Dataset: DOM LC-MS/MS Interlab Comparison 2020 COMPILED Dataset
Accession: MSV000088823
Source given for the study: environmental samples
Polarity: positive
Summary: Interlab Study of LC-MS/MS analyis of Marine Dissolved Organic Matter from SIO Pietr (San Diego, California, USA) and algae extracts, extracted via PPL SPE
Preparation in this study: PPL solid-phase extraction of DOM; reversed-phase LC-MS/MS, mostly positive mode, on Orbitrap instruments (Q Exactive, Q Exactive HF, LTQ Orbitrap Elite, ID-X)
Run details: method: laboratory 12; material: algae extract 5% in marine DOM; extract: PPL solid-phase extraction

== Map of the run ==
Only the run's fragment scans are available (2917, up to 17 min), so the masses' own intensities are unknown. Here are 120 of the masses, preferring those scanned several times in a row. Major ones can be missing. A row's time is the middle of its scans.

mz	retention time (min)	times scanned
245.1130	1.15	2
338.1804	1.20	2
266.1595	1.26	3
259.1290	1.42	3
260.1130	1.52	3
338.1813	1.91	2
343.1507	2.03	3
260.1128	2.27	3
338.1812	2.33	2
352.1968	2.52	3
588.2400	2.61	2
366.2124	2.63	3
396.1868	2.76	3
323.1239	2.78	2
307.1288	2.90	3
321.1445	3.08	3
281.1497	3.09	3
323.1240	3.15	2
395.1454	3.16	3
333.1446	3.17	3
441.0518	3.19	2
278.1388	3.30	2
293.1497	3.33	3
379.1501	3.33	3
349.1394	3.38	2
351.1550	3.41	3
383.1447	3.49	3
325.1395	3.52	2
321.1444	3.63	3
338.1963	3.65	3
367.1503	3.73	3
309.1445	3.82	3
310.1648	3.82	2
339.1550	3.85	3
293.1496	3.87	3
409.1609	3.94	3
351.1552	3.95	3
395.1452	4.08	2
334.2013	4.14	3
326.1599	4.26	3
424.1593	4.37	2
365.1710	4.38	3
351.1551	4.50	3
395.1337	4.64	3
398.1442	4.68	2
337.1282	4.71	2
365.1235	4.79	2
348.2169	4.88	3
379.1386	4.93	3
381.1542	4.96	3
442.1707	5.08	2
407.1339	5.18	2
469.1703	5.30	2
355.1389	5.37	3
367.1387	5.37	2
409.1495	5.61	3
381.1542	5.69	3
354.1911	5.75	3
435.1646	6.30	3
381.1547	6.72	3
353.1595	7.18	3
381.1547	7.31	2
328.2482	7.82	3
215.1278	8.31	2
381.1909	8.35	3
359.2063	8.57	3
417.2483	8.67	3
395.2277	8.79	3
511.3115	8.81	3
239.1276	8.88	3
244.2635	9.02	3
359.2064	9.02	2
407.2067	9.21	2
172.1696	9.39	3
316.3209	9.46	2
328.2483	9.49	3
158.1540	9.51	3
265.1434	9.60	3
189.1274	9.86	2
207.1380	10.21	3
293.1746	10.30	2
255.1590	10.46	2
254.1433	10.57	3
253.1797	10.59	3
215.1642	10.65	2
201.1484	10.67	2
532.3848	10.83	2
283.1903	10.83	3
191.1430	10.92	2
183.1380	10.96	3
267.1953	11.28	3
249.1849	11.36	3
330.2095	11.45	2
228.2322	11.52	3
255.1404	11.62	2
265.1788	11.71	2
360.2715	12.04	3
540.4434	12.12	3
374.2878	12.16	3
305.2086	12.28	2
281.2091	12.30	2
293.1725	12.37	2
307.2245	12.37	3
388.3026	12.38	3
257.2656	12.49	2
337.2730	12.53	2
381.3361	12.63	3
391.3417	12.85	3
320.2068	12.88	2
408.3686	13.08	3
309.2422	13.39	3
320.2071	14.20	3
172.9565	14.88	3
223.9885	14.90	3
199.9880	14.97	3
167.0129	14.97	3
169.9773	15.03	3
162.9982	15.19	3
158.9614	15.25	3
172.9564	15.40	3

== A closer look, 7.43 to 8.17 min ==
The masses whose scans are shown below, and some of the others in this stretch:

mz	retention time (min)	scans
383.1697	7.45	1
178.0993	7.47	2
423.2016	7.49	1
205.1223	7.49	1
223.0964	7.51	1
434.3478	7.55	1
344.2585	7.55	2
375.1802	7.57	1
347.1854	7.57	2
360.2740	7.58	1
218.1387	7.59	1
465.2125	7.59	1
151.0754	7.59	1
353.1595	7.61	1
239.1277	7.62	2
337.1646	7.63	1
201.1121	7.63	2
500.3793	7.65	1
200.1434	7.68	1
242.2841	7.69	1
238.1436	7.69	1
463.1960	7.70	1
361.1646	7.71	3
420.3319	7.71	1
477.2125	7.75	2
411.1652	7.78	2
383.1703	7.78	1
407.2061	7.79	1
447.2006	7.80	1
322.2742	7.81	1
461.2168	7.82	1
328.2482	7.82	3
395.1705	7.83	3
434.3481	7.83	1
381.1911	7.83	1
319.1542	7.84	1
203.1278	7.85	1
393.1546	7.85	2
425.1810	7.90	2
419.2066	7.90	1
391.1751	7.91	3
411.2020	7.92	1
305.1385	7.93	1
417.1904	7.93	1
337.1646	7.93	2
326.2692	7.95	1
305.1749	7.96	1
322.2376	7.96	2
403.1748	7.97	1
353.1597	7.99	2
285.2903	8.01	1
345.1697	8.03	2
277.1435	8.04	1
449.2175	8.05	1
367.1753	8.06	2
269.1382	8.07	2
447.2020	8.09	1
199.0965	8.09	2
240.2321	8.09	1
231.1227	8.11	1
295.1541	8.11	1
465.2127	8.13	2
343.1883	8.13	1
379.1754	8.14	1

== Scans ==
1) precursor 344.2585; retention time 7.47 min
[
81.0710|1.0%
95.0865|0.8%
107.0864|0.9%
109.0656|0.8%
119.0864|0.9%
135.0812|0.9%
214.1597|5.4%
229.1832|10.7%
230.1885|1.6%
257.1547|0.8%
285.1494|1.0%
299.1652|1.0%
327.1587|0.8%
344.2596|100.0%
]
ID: The ion is C22H34NO2+. Confidence 0.99.

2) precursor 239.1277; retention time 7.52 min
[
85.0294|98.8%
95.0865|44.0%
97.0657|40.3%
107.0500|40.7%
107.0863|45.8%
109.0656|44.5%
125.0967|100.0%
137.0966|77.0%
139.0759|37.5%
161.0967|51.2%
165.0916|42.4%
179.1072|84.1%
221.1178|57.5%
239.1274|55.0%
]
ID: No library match. No confident formula. Losses from the precursor: H2O to 221.1178, C2H4O2 to 179.1072, C5H8O4 to 107.0863. Small ions: 137.0966 C9H13O+, 125.0967 C8H13O+, 109.0656 C7H9O+, 107.0863 C8H11+, 85.0294 C4H5O2+.

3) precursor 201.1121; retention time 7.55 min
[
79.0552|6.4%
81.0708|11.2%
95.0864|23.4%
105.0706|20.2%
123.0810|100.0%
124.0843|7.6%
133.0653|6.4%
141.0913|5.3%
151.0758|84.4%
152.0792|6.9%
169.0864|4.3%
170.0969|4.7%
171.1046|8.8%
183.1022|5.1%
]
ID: Fragment formulas: 151.0758 C9H11O2+, 133.0653 C9H9O+, 105.0706 C8H9+, 95.0864 C7H11+, 81.0708 C6H9+, 79.0552 C6H7+. C10H17O4+; most likely C10H16O4 as [M+H]+. No structure assigned. Confidence 0.93.
Structure candidates for C10H16O4 [M+H]+, most likely first: COC(=O)C1C(CC=O)CC(O)C1C 0.13; COC(=O)C1CC2CCC1C(O)C2O 0.05; 2-(4-methoxycarbonylcyclohexyl)acetic acid, COC(=O)C1CCC(CC(=O)O)CC1 0.04; methyl 5-(5-oxooxolan-2-yl)pentanoate, COC(=O)CCCCC1CCC(=O)O1 0.03; other 0.75

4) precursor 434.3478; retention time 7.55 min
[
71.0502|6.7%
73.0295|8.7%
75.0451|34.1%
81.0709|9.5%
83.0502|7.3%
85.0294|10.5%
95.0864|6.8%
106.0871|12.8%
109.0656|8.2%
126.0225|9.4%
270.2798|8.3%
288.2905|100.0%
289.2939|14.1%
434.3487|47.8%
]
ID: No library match. No confident formula. Small ions: 109.0656 C7H9O+, 106.0871 C4H12NO2+, 85.0294 C4H5O2+, 83.0502 C5H7O+, 81.0709 C6H9+.

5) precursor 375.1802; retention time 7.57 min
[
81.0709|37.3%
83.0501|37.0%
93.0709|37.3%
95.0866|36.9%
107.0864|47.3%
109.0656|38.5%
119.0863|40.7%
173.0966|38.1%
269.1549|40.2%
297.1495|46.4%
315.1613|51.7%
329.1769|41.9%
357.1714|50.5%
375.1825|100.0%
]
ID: Assigned product ions: 357.1714 C21H25O5+, 329.1769 C20H25O4+, 315.1613 C19H23O4+, 107.0864 C8H11+. The ion is C21H27O6+. Confidence 1.00.

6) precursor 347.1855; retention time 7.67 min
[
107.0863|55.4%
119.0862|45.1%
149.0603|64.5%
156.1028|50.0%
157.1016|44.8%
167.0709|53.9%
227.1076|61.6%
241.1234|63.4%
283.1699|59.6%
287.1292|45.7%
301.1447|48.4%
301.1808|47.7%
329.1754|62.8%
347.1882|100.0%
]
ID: The ion is C20H27O5+. Confidence 0.99.

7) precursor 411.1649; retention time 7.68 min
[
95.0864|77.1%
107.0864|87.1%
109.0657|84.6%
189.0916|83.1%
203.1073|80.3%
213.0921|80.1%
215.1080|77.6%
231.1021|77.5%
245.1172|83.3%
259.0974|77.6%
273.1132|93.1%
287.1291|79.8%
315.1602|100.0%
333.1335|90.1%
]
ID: C20H27O9+; most likely C20H26O9 as [M+H]+. No structure assigned. Confidence 0.71.

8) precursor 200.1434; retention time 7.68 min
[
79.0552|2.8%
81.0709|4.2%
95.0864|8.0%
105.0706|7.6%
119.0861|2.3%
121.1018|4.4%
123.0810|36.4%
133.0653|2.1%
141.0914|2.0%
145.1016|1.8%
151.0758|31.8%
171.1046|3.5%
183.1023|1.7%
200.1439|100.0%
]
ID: Assigned ions: 105.0706 C8H9+, 95.0864 C7H11+, 81.0709 C6H9+, 79.0552 C6H7+. The ion is C14H18N+.

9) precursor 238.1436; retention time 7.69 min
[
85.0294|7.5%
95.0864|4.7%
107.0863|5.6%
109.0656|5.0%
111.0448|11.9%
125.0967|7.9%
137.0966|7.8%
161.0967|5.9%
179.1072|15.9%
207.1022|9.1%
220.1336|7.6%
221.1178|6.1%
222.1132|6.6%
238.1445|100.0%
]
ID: Assigned ions: 207.1022 C12H15O3+, 179.1072 C11H15O2+, 137.0966 C9H13O+, 125.0967 C8H13O+, 111.0448 C6H7O2+, 85.0294 C4H5O2+. The ion is C13H20NO3+. Confidence 1.00.

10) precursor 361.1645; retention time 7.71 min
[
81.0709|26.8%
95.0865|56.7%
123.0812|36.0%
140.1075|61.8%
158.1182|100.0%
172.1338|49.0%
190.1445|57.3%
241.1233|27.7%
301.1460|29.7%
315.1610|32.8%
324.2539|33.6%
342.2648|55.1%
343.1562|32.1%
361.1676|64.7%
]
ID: Fragments: 343.1562 C20H23O5+, 315.1610 C19H23O4+, 301.1460 C18H21O4+, 241.1233 C16H17O2+, 95.0865 C7H11+, 81.0709 C6H9+. C20H25O6+; most likely C20H24O6 as [M+H]+. No structure assigned. Confidence 0.85.

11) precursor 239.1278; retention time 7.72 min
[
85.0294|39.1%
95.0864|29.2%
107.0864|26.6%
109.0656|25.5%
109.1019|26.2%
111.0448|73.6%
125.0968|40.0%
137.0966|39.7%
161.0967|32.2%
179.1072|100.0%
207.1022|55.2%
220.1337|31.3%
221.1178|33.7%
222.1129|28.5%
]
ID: Assigned ions: 179.1072 C11H15O2+, 111.0448 C6H7O2+. The ion is C13H19O4+. Confidence 1.00.

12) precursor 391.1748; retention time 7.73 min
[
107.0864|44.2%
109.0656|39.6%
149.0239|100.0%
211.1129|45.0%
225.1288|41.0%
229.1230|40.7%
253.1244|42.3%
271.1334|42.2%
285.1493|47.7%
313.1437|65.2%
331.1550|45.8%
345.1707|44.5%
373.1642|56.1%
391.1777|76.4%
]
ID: Assigned product ions: 253.1244 C17H17O2+, 229.1230 C15H17O2+, 225.1288 C16H17O+, 211.1129 C15H15O+, 149.0239 C8H5O3+, 107.0864 C8H11+. C21H27O7+; most likely C21H26O7 as [M+H]+. No structure assigned. Confidence 0.92.

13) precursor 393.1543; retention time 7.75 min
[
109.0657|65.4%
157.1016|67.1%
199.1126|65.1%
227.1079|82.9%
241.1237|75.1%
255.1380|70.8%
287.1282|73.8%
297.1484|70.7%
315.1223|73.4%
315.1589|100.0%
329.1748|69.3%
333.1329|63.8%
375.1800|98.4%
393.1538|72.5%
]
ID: Ion formula probably C20H25O8+. Another ion of the same compound would help confirm this. Confidence 0.68.

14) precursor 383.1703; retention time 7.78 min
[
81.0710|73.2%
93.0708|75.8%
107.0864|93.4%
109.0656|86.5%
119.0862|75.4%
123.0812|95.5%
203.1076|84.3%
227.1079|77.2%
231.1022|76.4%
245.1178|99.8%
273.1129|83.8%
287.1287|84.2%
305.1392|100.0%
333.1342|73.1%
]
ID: C19H27O8+; most likely C19H26O8 as [M+H]+. No structure assigned. Confidence 0.83.

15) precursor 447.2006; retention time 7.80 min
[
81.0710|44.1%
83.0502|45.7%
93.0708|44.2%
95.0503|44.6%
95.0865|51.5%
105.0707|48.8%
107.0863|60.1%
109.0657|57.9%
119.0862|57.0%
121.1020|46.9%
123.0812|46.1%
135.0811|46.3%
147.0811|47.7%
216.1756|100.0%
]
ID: Fragment formulas: 109.0657 C7H9O+, 107.0863 C8H11+. The ion is C24H31O8+. Confidence 1.00.

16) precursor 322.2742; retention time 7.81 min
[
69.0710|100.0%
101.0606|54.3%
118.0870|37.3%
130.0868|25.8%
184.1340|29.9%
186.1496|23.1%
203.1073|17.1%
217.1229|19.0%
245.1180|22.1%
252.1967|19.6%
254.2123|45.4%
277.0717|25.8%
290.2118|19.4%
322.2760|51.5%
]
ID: Peaks explained: 254.2123 C15H28NO2+, 101.0606 C5H9O2+, 69.0710 C5H9+. The ion is C20H36NO2+. Confidence 0.99.

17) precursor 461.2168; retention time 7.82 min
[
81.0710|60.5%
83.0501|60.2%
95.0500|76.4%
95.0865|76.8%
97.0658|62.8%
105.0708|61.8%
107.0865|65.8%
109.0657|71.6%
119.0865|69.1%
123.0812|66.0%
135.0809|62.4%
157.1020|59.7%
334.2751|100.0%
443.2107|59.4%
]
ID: Fragment formulas: 119.0865 C9H11+, 109.0657 C7H9O+, 95.0865 C7H11+, 95.0500 C6H7O+. C25H33O8+; most likely C25H32O8 as [M+H]+. No structure assigned. Confidence 0.83.

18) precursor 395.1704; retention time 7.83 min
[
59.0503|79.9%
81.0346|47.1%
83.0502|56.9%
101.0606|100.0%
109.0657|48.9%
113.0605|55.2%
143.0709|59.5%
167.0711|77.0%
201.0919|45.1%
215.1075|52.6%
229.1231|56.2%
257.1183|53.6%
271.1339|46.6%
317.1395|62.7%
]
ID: Assigned product ions: 167.0711 C9H11O3+, 143.0709 C7H11O3+, 101.0606 C5H9O2+, 59.0503 C3H7O+. C20H27O8+; most likely C20H26O8 as [M+H]+. No structure assigned. Confidence 0.88.

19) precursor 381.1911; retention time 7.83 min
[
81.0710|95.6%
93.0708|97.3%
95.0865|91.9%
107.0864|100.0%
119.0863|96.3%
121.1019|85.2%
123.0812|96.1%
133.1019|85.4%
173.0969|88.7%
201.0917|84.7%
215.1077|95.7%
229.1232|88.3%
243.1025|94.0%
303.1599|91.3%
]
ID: C20H29O7+; most likely C20H28O7 as [M+H]+. No structure assigned. Confidence 0.96.

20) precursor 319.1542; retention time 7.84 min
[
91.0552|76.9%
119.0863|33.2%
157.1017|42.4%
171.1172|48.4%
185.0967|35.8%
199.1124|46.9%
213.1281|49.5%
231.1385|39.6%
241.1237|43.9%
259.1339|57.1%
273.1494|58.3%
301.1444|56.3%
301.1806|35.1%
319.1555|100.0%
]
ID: Assigned product ions: 259.1339 C16H19O3+, 213.1281 C15H17O+, 91.0552 C7H7+. The ion is C18H23O5+. Confidence 0.99.
Structure candidates for C18H22O5 [M+H]+, most likely first: Laurycolactone A, CC1=CC(=O)C2(C)C1CC(=O)C1(C)C3C(=O)OC(C3C)C(O)C21 0.06; 3-hydroxy-5,17-dioxo-4,5-secoestra-2,10-diene-3-oic acid, CC12CCC3C(=CC=C(O)C(=O)O)C(=O)CCC3C1CCC2=O 0.05; other 0.89

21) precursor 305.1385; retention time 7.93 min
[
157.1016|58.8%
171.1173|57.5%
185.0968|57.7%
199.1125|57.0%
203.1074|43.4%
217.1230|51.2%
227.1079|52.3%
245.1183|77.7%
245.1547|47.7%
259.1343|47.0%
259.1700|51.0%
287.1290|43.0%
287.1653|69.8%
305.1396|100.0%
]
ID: Fragment formulas: 245.1183 C15H17O3+, 185.0968 C13H13O+, 157.1016 C12H13+. The ion is C17H21O5+. Confidence 1.00.

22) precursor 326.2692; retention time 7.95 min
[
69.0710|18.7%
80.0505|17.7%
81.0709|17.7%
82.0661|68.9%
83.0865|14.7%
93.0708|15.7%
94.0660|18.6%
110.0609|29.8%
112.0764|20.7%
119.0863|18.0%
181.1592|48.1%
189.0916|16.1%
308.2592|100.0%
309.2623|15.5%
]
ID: The ion is C19H36NO3+. Confidence 0.99.

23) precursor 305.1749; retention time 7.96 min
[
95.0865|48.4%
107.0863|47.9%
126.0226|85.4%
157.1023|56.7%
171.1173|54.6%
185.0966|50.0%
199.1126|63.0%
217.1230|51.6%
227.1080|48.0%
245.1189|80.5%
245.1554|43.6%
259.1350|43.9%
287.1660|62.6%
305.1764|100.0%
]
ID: Fragments: 287.1660 C18H23O3+, 245.1189 C15H17O3+, 217.1230 C14H17O2+, 199.1126 C14H15O+, 171.1173 C13H15+, 157.1023 C12H13+. The ion is C18H25O4+. Confidence 0.96.

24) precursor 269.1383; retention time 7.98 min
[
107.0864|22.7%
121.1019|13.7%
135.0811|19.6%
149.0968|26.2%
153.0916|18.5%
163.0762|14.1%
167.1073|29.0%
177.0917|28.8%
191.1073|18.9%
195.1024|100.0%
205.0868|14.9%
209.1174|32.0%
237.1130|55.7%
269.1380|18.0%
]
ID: Fragments: 237.1130 C13H17O4+, 195.1024 C11H15O3+, 177.0917 C11H13O2+, 167.1073 C10H15O2+, 149.0968 C10H13O+, 107.0864 C8H11+. C14H21O5+; most likely C14H20O5 as [M+H]+. No structure assigned. Confidence 0.95.

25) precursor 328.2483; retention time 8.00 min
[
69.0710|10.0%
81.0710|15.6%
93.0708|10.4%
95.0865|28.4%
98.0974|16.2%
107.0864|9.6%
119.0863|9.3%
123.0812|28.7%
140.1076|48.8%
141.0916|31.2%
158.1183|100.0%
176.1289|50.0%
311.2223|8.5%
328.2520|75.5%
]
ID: Fragment formulas: 176.1289 C8H18NO3+, 158.1183 C8H16NO2+, 141.0916 C8H13O2+, 140.1076 C8H14NO+. The ion is C18H34NO4+. Confidence 1.00.

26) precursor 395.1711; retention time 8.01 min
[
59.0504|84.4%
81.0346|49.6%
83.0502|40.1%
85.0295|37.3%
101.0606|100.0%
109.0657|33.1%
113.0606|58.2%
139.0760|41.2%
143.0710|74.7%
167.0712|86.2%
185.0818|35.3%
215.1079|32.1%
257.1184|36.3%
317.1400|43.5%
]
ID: Fragment formulas: 167.0712 C9H11O3+, 143.0710 C7H11O3+, 101.0606 C5H9O2+, 59.0504 C3H7O+. C20H27O8+; most likely C20H26O8 as [M+H]+. No structure assigned. Confidence 0.91.

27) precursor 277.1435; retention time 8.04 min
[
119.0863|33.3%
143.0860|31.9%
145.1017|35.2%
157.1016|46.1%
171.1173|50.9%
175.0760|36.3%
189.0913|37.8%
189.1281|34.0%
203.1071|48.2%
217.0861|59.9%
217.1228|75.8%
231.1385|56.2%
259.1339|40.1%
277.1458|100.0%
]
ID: Assigned product ions: 259.1339 C16H19O3+, 203.1071 C13H15O2+, 189.1281 C13H17O+, 175.0760 C11H11O2+, 171.1173 C13H15+, 157.1016 C12H13+. The ion is C16H21O4+. Confidence 1.00.

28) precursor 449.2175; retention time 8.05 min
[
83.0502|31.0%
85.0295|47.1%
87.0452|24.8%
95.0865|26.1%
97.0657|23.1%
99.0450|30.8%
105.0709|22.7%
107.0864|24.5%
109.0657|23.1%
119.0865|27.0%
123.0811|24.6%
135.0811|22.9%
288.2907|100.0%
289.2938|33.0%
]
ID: Fragments: 85.0295 C4H5O2+, 83.0502 C5H7O+. C24H33O8+; most likely C24H32O8 as [M+H]+. No structure assigned. Confidence 0.91.

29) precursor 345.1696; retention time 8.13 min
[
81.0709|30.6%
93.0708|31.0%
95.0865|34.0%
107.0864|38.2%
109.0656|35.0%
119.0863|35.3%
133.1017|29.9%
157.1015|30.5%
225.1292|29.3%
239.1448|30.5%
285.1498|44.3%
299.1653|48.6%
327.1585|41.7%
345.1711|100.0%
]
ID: Peaks explained: 299.1653 C19H23O3+, 285.1498 C18H21O3+. The ion is C20H25O5+. Confidence 1.00.

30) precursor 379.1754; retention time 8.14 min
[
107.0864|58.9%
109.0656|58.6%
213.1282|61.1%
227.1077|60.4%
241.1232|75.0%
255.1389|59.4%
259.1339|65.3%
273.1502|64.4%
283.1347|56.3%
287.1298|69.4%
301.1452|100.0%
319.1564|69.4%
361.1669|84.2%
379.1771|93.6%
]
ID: Fragment formulas: 361.1669 C20H25O6+, 301.1452 C18H21O4+. C20H27O7+; most likely C20H26O7 as [M+H]+. No structure assigned. Confidence 0.92.

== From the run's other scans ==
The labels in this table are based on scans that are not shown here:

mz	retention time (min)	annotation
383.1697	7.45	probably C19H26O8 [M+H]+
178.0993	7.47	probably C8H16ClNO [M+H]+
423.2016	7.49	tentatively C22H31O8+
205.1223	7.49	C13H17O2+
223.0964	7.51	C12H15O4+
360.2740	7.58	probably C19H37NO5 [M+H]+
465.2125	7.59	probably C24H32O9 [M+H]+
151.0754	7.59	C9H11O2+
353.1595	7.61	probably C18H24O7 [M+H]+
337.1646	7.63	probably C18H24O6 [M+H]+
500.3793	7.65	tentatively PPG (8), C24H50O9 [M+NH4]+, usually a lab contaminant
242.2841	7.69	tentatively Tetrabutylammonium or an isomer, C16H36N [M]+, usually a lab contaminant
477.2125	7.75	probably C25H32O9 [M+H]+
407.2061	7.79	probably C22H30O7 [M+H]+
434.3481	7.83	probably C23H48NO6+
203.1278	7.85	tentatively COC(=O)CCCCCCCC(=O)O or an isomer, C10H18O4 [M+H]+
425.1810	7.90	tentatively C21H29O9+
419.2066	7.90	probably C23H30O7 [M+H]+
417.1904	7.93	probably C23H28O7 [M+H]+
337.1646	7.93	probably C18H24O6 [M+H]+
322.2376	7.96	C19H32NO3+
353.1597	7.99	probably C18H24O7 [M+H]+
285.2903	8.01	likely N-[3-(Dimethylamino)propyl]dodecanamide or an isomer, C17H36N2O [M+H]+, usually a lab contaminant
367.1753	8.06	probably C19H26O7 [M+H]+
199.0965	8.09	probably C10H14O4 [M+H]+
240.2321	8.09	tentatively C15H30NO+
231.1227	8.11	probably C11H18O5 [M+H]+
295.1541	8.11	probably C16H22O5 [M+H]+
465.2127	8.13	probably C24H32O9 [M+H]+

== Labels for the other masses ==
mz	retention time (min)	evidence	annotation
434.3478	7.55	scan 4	unknown
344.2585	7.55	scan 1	C22H34NO2+
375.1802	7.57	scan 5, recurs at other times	C21H27O6+ (perhaps background, or a peak's tail)
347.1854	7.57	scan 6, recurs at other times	C20H27O5+ (perhaps background, or a peak's tail)
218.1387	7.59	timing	probably [M+NH4]+ of the molecule that gives 201.1121 (C10H16O4)
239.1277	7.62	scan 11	C13H19O4+
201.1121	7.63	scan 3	probably C10H16O4 [M+H]+
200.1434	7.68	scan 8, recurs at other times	probably C14H18N+ (perhaps background, or a peak's tail)
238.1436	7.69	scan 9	C13H20NO3+
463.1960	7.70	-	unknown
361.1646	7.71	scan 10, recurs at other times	probably C20H24O6 [M+H]+ (perhaps background, or a peak's tail)
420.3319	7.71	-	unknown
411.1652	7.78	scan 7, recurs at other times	probably C20H26O9 [M+H]+ (perhaps background, or a peak's tail)
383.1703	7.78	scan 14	probably C19H26O8 [M+H]+
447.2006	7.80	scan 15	C24H31O8+
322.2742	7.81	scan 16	C20H36NO2+
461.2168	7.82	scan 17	probably C25H32O8 [M+H]+
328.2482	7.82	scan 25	C18H34NO4+
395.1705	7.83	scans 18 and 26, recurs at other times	probably C20H26O8 [M+H]+ (perhaps background, or a peak's tail)
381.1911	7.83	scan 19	probably C20H28O7 [M+H]+
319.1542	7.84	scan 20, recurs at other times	C18H23O5+ (perhaps background, or a peak's tail)
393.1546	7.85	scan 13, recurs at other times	tentatively C20H25O8+ (perhaps background, or a peak's tail)
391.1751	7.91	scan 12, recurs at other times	probably C21H26O7 [M+H]+ (perhaps background, or a peak's tail)
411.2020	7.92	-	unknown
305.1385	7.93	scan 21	C17H21O5+
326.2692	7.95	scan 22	C19H36NO3+
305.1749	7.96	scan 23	C18H25O4+
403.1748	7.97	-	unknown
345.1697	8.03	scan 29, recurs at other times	C20H25O5+ (perhaps background, or a peak's tail)
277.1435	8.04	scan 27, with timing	probably [M+H-H2O]+ of the molecule that gives 295.1541 (C16H22O5)
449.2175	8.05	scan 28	probably C24H32O8 [M+H]+
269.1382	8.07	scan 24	probably C14H20O5 [M+H]+
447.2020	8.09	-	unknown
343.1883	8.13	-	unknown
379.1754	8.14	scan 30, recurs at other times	probably C20H26O7 [M+H]+ (perhaps background, or a peak's tail)

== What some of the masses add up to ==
- At 7.63 min, 2 masses probably come from one molecule, C10H16O4: 201.1121 [M+H]+ and 218.1387 [M+NH4]+.
- At 8.11 min, 2 masses probably come from one molecule, C16H22O5: 295.1541 [M+H]+ and 277.1435 [M+H-H2O]+.